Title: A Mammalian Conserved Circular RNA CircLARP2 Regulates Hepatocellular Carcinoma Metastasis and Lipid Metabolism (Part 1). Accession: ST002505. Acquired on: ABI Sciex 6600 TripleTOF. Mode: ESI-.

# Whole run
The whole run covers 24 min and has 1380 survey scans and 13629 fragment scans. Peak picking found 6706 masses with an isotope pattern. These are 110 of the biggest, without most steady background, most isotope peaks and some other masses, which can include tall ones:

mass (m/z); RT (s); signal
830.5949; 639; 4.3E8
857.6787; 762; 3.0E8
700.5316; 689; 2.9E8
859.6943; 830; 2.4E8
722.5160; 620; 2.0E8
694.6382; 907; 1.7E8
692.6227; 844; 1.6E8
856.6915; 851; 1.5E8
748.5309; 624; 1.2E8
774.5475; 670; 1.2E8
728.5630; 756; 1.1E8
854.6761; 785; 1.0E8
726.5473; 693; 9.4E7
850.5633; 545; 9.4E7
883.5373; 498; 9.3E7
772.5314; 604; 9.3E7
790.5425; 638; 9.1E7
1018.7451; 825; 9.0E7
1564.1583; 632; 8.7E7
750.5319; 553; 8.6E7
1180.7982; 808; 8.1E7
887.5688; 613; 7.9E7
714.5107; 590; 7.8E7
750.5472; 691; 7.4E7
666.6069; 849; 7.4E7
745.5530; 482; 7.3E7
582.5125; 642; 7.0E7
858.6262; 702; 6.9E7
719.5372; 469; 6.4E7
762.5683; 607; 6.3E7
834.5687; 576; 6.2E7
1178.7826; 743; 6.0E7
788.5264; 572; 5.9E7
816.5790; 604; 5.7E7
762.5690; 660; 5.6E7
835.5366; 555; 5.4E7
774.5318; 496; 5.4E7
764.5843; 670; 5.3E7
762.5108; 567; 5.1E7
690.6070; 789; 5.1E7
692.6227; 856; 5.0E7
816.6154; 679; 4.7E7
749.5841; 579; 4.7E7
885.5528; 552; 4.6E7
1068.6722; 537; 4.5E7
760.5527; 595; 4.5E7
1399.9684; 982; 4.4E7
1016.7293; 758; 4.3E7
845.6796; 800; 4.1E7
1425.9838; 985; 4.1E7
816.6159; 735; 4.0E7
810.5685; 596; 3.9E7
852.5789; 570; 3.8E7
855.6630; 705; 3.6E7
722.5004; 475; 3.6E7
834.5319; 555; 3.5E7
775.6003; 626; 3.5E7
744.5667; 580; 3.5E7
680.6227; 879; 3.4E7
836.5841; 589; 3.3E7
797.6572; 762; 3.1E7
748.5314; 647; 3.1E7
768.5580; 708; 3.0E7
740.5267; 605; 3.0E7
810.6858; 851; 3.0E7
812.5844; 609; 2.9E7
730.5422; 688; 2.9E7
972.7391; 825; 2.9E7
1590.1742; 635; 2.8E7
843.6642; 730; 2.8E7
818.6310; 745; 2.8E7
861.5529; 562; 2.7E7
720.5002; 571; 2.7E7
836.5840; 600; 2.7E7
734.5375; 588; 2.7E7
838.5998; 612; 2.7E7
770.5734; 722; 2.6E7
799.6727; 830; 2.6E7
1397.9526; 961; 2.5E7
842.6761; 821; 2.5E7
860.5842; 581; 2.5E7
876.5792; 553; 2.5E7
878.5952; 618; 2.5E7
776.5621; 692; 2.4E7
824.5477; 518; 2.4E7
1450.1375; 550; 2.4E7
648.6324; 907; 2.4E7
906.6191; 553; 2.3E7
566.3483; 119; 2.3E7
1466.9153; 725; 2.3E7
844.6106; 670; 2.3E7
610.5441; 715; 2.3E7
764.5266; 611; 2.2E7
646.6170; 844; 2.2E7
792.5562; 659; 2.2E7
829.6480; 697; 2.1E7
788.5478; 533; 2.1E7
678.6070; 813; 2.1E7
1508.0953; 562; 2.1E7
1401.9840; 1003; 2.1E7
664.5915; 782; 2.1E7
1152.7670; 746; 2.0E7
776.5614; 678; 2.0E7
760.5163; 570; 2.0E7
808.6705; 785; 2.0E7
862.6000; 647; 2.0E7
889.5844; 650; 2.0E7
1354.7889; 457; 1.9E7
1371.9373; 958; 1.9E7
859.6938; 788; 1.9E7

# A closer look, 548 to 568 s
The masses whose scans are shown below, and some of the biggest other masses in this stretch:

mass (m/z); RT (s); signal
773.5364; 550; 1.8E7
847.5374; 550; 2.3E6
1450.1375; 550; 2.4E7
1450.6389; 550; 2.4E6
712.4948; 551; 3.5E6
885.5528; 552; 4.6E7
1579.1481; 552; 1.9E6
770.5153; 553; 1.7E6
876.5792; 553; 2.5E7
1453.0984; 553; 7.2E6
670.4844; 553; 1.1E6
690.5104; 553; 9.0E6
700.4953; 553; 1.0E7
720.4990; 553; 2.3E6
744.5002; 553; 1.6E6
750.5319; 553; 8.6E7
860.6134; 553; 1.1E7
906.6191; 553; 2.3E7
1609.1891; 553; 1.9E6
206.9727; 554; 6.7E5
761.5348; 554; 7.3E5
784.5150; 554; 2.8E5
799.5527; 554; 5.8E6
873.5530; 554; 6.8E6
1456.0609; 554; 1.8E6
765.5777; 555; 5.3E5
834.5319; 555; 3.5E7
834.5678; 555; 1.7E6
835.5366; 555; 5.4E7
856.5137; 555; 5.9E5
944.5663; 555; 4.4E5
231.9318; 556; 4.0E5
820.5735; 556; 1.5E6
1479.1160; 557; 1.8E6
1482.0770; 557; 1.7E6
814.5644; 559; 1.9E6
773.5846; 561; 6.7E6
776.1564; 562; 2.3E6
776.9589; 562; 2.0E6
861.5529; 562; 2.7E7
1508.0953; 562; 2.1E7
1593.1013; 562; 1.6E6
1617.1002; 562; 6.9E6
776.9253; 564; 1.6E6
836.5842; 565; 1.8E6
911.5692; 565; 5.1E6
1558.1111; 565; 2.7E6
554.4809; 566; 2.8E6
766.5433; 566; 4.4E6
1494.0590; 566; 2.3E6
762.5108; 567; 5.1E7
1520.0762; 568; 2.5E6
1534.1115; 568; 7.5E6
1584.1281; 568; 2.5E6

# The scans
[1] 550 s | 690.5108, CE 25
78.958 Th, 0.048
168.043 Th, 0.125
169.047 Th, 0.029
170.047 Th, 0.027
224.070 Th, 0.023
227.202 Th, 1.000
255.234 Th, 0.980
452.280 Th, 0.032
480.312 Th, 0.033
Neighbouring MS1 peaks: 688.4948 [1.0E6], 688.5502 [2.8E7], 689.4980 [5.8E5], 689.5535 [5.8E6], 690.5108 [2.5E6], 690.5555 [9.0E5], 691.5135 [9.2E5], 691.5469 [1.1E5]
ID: C37H73NO8P-; most likely C37H74NO8P as [M-H]-. No structure assigned. (p = 0.97).
Assigned peaks:
- 168.043 C4H11NO4P-
- 227.202 C14H27O2-
- 255.234 C16H31O2-

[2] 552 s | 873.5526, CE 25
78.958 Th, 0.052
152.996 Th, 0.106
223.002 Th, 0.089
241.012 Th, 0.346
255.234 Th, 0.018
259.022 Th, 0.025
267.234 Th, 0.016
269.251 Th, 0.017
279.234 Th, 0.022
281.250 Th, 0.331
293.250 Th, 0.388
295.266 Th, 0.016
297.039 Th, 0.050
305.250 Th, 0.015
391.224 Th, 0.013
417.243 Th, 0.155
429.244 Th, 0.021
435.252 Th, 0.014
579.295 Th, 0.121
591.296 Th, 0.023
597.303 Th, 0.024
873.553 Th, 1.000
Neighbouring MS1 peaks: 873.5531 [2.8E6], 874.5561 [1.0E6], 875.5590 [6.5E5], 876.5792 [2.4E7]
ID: PI 18:1_19:2, C46H83O13P, [M-H]-; phosphatidylinositol by its class-specific fragments.
Assigned peaks:
- 152.996 C3H6O5P-
- 223.002 C6H8O7P-
- 241.012 C6H10O8P-
- 255.234 C16H31O2-
- 267.234 C17H31O2-
- 279.234 C18H31O2-
- 281.250 C18H33O2-
- 293.250 C19H33O2-
- 295.266 C19H35O2-
- 297.039 C9H14O9P-
- 417.243 C21H38O6P-
- 429.244 C29H33O3-
- 579.295 C27H48O11P-
- 591.296 C28H48O11P-
- 873.553 C46H82O13P- precursor

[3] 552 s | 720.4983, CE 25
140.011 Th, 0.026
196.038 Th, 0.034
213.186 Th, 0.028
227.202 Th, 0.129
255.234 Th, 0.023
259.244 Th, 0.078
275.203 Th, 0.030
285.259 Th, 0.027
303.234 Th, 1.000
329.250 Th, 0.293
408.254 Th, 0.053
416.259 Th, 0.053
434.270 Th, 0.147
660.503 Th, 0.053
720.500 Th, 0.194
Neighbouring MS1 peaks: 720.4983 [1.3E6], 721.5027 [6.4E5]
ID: A weak lead: PE O-36:6, C41H72NO7P, [M-H]-. (p = 0.59).
Assigned peaks:
- 227.202 C14H27O2-
- 259.244 C19H31-
- 303.234 C20H31O2-
- 329.250 C22H33O2-
- 408.254 C19H39NO6P-
- 416.259 C21H39NO5P-
- 434.270 C21H41NO6P-
- 720.500 C41H71NO7P- precursor

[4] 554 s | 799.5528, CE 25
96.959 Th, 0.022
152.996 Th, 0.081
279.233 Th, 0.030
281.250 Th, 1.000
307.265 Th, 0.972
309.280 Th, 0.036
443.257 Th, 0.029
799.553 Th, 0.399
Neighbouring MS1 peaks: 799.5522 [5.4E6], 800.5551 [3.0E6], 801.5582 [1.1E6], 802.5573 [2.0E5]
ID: The fragments point to phosphatidylglycerol (or its isomer BMP): PG 18:1_20:2, C44H81O10P, [M-H]-. Chain lengths come from the fragments; sn-positions and double-bond positions are open.
Assigned peaks:
- 152.996 C3H6O5P-
- 281.250 C18H33O2-
- 307.265 C20H35O2-
- 799.553 C44H80O10P- precursor

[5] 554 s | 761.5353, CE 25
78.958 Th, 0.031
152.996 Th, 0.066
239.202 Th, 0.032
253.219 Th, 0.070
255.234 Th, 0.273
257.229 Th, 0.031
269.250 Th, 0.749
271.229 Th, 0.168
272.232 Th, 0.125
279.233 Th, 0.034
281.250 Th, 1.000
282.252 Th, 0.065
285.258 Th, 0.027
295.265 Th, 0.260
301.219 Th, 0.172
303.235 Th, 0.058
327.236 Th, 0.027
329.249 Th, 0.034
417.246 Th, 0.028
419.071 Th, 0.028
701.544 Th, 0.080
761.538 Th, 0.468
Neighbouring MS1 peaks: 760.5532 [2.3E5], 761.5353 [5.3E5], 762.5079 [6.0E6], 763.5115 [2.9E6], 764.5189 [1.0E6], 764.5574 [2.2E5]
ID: Lipid: PG 35:1 (C41H79O10P, [M-H]-).
Assigned peaks:
- 152.996 C3H6O5P-
- 253.219 C16H29O2-
- 255.234 C16H31O2-
- 269.250 C17H33O2-
- 271.229 C16H31O3-
- 281.250 C18H33O2-
- 295.265 C19H35O2-
- 761.538 C41H78O10P- precursor

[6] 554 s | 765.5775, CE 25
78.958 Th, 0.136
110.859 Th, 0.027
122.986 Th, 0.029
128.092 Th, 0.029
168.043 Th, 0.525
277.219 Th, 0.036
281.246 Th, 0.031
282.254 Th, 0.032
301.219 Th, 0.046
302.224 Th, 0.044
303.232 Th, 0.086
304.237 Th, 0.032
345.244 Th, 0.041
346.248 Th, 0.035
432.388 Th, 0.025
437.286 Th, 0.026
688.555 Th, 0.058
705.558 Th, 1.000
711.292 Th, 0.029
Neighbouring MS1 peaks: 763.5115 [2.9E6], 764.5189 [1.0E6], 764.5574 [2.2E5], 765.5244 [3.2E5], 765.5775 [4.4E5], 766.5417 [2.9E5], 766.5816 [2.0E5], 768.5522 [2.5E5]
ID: Likely the lipid SM 34:0;O3 (C39H81N2O7P, [M+HCOO]-). (p = 0.90).
Assigned peaks:
- 168.043 C4H11NO4P-
- 301.219 C20H29O2-
- 345.244 C22H33O3-
- 705.558 C38H78N2O7P- (loss of C2H4O2)

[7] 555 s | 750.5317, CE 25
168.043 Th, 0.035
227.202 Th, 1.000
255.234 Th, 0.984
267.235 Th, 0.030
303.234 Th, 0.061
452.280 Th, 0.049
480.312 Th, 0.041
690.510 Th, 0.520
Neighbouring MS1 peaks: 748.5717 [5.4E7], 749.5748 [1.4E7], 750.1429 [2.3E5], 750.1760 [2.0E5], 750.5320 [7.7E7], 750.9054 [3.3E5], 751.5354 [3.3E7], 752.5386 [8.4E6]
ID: The fragments point to phosphatidylcholine: PC 14:0_16:0, C38H76NO8P, [M+HCOO]-.
Assigned peaks:
- 227.202 C14H27O2-
- 255.234 C16H31O2-
- 303.234 C20H31O2-
- 452.280 C21H43NO7P-
- 480.312 C23H47NO7P-
- 690.510 C37H73NO8P- (loss of C2H4O2)

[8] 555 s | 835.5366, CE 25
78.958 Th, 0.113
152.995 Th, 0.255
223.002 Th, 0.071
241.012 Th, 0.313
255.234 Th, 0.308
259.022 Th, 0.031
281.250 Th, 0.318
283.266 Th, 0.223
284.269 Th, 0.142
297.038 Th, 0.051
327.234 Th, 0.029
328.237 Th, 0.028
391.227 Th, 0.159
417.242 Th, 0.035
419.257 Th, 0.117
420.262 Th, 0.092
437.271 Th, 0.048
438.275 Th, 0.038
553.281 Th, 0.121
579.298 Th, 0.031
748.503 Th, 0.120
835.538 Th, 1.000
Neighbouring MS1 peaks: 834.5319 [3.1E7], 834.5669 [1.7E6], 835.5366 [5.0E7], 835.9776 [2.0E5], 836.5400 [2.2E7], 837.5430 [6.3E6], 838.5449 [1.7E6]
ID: Lipid: PI 16:0_18:1 (C43H81O13P, [M-H]-). Double-bond positions are not determined.
Assigned peaks:
- 152.995 C3H6O5P-
- 223.002 C6H8O7P-
- 241.012 C6H10O8P-
- 255.234 C16H31O2-
- 281.250 C18H33O2-
- 283.266 C18H35O2-
- 327.234 C22H31O2-
- 391.227 C19H36O6P-
- 417.242 C21H38O6P-
- 419.257 C21H40O6P-
- 437.271 C28H37O4-
- 553.281 C25H46O11P-
- 835.538 C43H80O13P- precursor

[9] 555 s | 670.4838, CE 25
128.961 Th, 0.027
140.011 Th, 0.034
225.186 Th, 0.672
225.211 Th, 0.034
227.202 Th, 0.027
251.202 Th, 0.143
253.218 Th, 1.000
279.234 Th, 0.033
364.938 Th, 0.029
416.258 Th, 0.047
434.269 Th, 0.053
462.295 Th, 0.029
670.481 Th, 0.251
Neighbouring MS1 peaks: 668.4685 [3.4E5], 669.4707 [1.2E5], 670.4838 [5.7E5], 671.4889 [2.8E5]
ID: C37H69NO7P-; most likely C37H70NO7P as [M-H]-. No structure assigned. (p = 0.99).
Assigned peaks:
- 225.186 C14H25O2-
- 251.202 C16H27O2-
- 253.218 C16H29O2-
- 416.258 C21H39NO5P-
- 434.269 C21H41NO6P-
- 670.481 C37H69NO7P- precursor

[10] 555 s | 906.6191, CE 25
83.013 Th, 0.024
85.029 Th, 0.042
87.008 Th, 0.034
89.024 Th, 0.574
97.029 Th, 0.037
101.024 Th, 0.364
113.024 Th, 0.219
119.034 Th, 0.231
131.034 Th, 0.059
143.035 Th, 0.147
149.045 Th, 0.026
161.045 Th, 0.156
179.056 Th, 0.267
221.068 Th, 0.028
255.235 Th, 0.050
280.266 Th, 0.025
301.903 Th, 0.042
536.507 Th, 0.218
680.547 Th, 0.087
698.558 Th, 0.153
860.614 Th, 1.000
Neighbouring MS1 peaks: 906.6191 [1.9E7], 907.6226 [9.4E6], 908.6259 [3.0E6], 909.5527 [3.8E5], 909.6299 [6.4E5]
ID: Composition C47H88NO15-; not identified further. (p = 0.97).
Assigned peaks:
- 113.024 C5H5O3-
- 131.034 C5H7O4-
- 143.035 C6H7O4-
- 161.045 C6H9O5-
- 179.056 C6H11O6-
- 255.235 C16H31O2-
- 536.507 C34H66NO3-
- 698.558 C40H76NO8-
- 860.614 C46H86NO13- (loss of CH2O2)

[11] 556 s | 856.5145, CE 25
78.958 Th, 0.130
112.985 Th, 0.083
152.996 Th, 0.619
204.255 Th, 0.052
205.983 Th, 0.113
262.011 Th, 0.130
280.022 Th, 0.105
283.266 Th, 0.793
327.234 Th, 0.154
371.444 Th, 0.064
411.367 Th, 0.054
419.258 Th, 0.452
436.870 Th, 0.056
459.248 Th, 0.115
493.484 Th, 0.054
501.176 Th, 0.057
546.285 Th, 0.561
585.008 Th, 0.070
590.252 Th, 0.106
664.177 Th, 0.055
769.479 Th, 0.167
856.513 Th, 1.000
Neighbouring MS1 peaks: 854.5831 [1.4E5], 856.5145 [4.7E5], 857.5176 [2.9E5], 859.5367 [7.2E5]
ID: Tentative composition C48H75NO10P-. (p = 0.51).
Assigned peaks:
- 152.996 C3H6O5P-
- 327.234 C22H31O2-
- 419.258 C21H40O6P-
- 546.285 C26H45NO9P-
- 856.513 C48H75NO10P- precursor

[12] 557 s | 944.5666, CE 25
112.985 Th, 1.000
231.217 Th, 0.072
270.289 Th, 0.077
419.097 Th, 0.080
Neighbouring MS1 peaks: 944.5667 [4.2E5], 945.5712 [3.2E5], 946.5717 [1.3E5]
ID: Tentative composition C50H84NNaO12P-. This ion alone may not settle the call.

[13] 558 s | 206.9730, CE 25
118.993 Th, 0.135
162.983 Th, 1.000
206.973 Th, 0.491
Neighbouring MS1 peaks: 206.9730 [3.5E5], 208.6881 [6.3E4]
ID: Reads as inorganic or metal-containing ion. (p = 0.65)

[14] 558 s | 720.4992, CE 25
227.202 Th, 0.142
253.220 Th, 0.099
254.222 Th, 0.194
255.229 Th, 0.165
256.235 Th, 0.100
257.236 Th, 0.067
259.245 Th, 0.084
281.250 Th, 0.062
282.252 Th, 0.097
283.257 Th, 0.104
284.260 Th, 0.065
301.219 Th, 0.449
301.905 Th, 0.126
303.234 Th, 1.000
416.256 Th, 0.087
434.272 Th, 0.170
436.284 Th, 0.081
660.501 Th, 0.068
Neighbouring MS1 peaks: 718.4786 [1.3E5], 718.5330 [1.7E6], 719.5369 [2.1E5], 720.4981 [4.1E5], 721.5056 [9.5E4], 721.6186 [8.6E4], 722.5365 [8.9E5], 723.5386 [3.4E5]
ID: C41H71NO7P-; most likely C41H72NO7P as [M-H]-. No structure assigned. (p = 0.85).
Assigned peaks:
- 227.202 C14H27O2-
- 281.250 C18H33O2-
- 284.260 C17H34NO2-
- 301.219 C20H29O2-
- 303.234 C20H31O2-
- 436.284 C21H43NO6P-

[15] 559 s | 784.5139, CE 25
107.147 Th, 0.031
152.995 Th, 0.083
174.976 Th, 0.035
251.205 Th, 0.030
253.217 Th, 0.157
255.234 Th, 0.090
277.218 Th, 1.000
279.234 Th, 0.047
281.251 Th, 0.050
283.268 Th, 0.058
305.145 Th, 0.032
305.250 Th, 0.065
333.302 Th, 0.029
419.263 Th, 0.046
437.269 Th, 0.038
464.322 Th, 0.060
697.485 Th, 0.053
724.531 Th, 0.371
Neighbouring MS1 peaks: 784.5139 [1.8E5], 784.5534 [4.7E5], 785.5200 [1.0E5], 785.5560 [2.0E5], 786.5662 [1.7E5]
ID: Composition C42H75NO10P-; not identified further. A better scan would help confirm this. (p = 0.93) The spectrum may be mixed.
Assigned peaks:
- 152.995 C3H6O5P-
- 255.234 C16H31O2-
- 277.218 C18H29O2-
- 279.234 C18H31O2-
- 305.250 C20H33O2-
- 697.485 C39H70O8P- (loss of C3H5NO2)

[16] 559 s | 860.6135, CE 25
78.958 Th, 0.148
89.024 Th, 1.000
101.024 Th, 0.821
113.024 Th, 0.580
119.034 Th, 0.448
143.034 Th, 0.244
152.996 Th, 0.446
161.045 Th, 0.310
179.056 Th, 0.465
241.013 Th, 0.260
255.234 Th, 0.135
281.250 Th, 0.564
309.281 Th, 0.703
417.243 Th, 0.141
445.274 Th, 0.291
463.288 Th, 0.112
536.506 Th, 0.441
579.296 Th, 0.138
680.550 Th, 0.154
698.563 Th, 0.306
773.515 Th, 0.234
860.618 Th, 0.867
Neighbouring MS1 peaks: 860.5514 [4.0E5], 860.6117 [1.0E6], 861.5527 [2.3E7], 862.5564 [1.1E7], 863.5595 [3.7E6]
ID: Elutes with scan 10, whose fragments include this mass, so it may be a piece broken off in the ion source. Going by this scan only: Tentative composition C46H86NO13-.

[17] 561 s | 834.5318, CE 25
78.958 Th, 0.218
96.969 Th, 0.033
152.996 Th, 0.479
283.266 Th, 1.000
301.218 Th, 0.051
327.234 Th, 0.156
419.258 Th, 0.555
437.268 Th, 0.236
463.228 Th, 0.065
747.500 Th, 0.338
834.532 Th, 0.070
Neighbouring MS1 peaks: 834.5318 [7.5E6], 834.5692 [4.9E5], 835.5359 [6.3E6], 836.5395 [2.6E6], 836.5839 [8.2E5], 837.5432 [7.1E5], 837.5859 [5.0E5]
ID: phosphatidylserine; PS 18:0_22:6; C46H78NO10P; [M-H]-.
Assigned peaks:
- 152.996 C3H6O5P-
- 283.266 C18H35O2-
- 301.218 C20H29O2-
- 327.234 C22H31O2-
- 419.258 C21H40O6P-
- 437.268 C21H42O7P-
- 463.228 C25H36O6P-
- 747.500 C43H72O8P- (loss of C3H5NO2)
- 834.532 C46H77NO10P- precursor

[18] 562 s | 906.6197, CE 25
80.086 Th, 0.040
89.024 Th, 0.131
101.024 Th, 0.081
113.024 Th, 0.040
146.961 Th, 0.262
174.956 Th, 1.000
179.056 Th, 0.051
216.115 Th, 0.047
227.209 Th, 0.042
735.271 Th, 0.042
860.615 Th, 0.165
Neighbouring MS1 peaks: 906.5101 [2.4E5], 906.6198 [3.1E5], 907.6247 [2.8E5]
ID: Tentative composition C47H88NO15-. Much of the strong signal is not assigned to this ion.

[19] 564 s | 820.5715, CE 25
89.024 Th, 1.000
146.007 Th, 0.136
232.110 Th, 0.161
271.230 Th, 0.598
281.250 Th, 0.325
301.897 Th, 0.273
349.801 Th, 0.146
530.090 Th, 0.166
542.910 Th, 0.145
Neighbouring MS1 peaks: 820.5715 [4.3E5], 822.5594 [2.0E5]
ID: Tentative composition C43H83NO11P-. A better scan would help confirm this.

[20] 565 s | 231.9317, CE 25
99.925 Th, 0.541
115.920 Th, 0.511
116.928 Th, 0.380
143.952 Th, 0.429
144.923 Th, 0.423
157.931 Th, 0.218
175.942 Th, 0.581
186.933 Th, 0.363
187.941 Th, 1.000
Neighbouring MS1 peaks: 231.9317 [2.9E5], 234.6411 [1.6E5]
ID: Reads as inorganic or metal-containing ion. (p = 0.80)

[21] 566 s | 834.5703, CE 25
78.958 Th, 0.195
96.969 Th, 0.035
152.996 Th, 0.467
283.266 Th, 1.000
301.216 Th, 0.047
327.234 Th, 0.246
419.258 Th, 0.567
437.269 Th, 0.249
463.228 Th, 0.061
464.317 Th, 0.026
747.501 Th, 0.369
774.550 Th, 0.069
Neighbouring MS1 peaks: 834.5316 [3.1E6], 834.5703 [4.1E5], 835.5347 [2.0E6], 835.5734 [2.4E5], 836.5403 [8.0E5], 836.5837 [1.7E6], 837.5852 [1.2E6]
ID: C47H81NO9P-; most likely C47H82NO9P as [M-H]-. No structure assigned. (p = 0.95) Class: Glycerophospholipids. The spectrum may be mixed.
Assigned peaks:
- 152.996 C3H6O5P-
- 327.234 C22H31O2-
- 419.258 C21H40O6P-
- 437.269 C21H42O7P-
- 463.228 C25H36O6P-
- 747.501 C43H72O8P- (loss of C4H9NO)
Chance of each structure for C47H82NO9P [M-H]-:
- 48% CCCCCC=CCC=CCC=CCC=CCC=CCCC(=O)OC(COC(=O)CCCCCCCCCCCCCCCCC)COP(=O)(O)OCC(N)C(C)=O
- 52% other

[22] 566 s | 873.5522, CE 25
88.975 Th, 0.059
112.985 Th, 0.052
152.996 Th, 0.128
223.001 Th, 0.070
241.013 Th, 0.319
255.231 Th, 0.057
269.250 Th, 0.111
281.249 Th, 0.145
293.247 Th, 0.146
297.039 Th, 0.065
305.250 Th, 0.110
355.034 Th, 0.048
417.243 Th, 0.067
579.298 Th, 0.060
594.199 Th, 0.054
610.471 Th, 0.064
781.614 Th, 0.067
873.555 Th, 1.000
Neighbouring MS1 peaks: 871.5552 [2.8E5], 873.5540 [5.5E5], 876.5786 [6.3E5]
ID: Level 3: PI 17:0_20:3 | C46H83O13P | [M-H]-.
Assigned peaks:
- 152.996 C3H6O5P-
- 241.013 C6H10O8P-
- 269.250 C17H33O2-
- 281.249 C18H33O2-
- 297.039 C9H14O9P-
- 305.250 C20H33O2-
- 417.243 C21H38O6P-
- 579.298 C27H48O11P-
- 873.555 C46H82O13P- precursor

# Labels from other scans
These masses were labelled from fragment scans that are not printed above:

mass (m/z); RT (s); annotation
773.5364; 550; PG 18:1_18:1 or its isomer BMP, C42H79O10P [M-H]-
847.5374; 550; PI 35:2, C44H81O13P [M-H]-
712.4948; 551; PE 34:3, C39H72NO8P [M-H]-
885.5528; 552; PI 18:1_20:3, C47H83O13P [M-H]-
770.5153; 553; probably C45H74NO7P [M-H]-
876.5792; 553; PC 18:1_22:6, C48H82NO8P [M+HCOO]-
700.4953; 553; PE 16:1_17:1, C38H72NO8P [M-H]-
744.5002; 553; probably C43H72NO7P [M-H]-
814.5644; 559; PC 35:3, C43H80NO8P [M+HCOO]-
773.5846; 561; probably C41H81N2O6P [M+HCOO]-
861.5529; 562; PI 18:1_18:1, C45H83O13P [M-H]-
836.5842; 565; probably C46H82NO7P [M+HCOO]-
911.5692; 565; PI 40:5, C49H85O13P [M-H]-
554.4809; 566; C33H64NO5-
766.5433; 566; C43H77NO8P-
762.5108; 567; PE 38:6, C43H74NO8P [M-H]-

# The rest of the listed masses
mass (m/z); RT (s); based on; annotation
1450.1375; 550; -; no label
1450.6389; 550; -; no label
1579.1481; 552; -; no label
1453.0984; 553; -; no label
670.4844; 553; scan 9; probably C37H70NO7P [M-H]-
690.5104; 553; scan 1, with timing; C37H73NO8P-, probably an in-source fragment of the molecule that gives 750.5319 (PC 14:0_16:0)
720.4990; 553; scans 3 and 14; tentatively PE O-36:6, C41H72NO7P [M-H]-
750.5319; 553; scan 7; PC 14:0_16:0, C38H76NO8P [M+HCOO]-
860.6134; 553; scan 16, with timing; C46H86NO13-, probably an in-source fragment of the molecule that gives 906.6191 (C47H88NO15-)
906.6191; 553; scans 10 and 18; C47H88NO15-
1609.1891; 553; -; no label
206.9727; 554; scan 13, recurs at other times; probably an inorganic or metal-containing ion (perhaps background, or a peak's tail)
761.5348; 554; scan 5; PG 35:1 or its isomer BMP, C41H79O10P [M-H]-
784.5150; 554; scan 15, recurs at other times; probably C42H75NO10P- (the spectrum may be mixed) (perhaps background, or a peak's tail)
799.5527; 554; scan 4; PG 18:1_20:2 or its isomer BMP, C44H81O10P [M-H]-
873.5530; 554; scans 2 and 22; PI 18:1_19:2, C46H83O13P [M-H]-
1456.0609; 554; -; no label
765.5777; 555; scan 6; likely SM 34:0;O3, C39H81N2O7P [M+HCOO]-
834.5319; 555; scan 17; PS 18:0_22:6, C46H78NO10P [M-H]-
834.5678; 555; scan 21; probably C47H82NO9P [M-H]- (the spectrum may be mixed)
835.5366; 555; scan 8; PI 16:0_18:1, C43H81O13P [M-H]-
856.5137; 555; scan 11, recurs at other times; tentatively C48H75NO10P- (perhaps background, or a peak's tail)
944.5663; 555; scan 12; tentatively C50H84NNaO12P-
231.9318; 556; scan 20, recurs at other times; probably an inorganic or metal-containing ion (perhaps background, or a peak's tail)
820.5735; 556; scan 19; tentatively C43H83NO11P-
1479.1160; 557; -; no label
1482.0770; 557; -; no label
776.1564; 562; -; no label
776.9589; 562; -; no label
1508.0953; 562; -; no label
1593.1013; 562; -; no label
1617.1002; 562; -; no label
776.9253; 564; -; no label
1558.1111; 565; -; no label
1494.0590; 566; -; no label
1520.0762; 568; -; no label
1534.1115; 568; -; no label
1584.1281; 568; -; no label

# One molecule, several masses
- At 553 s, 2 masses probably come from one molecule, PC 14:0_16:0 (C38H76NO8P): 750.5319 [M+HCOO]- and 690.5104 fragment.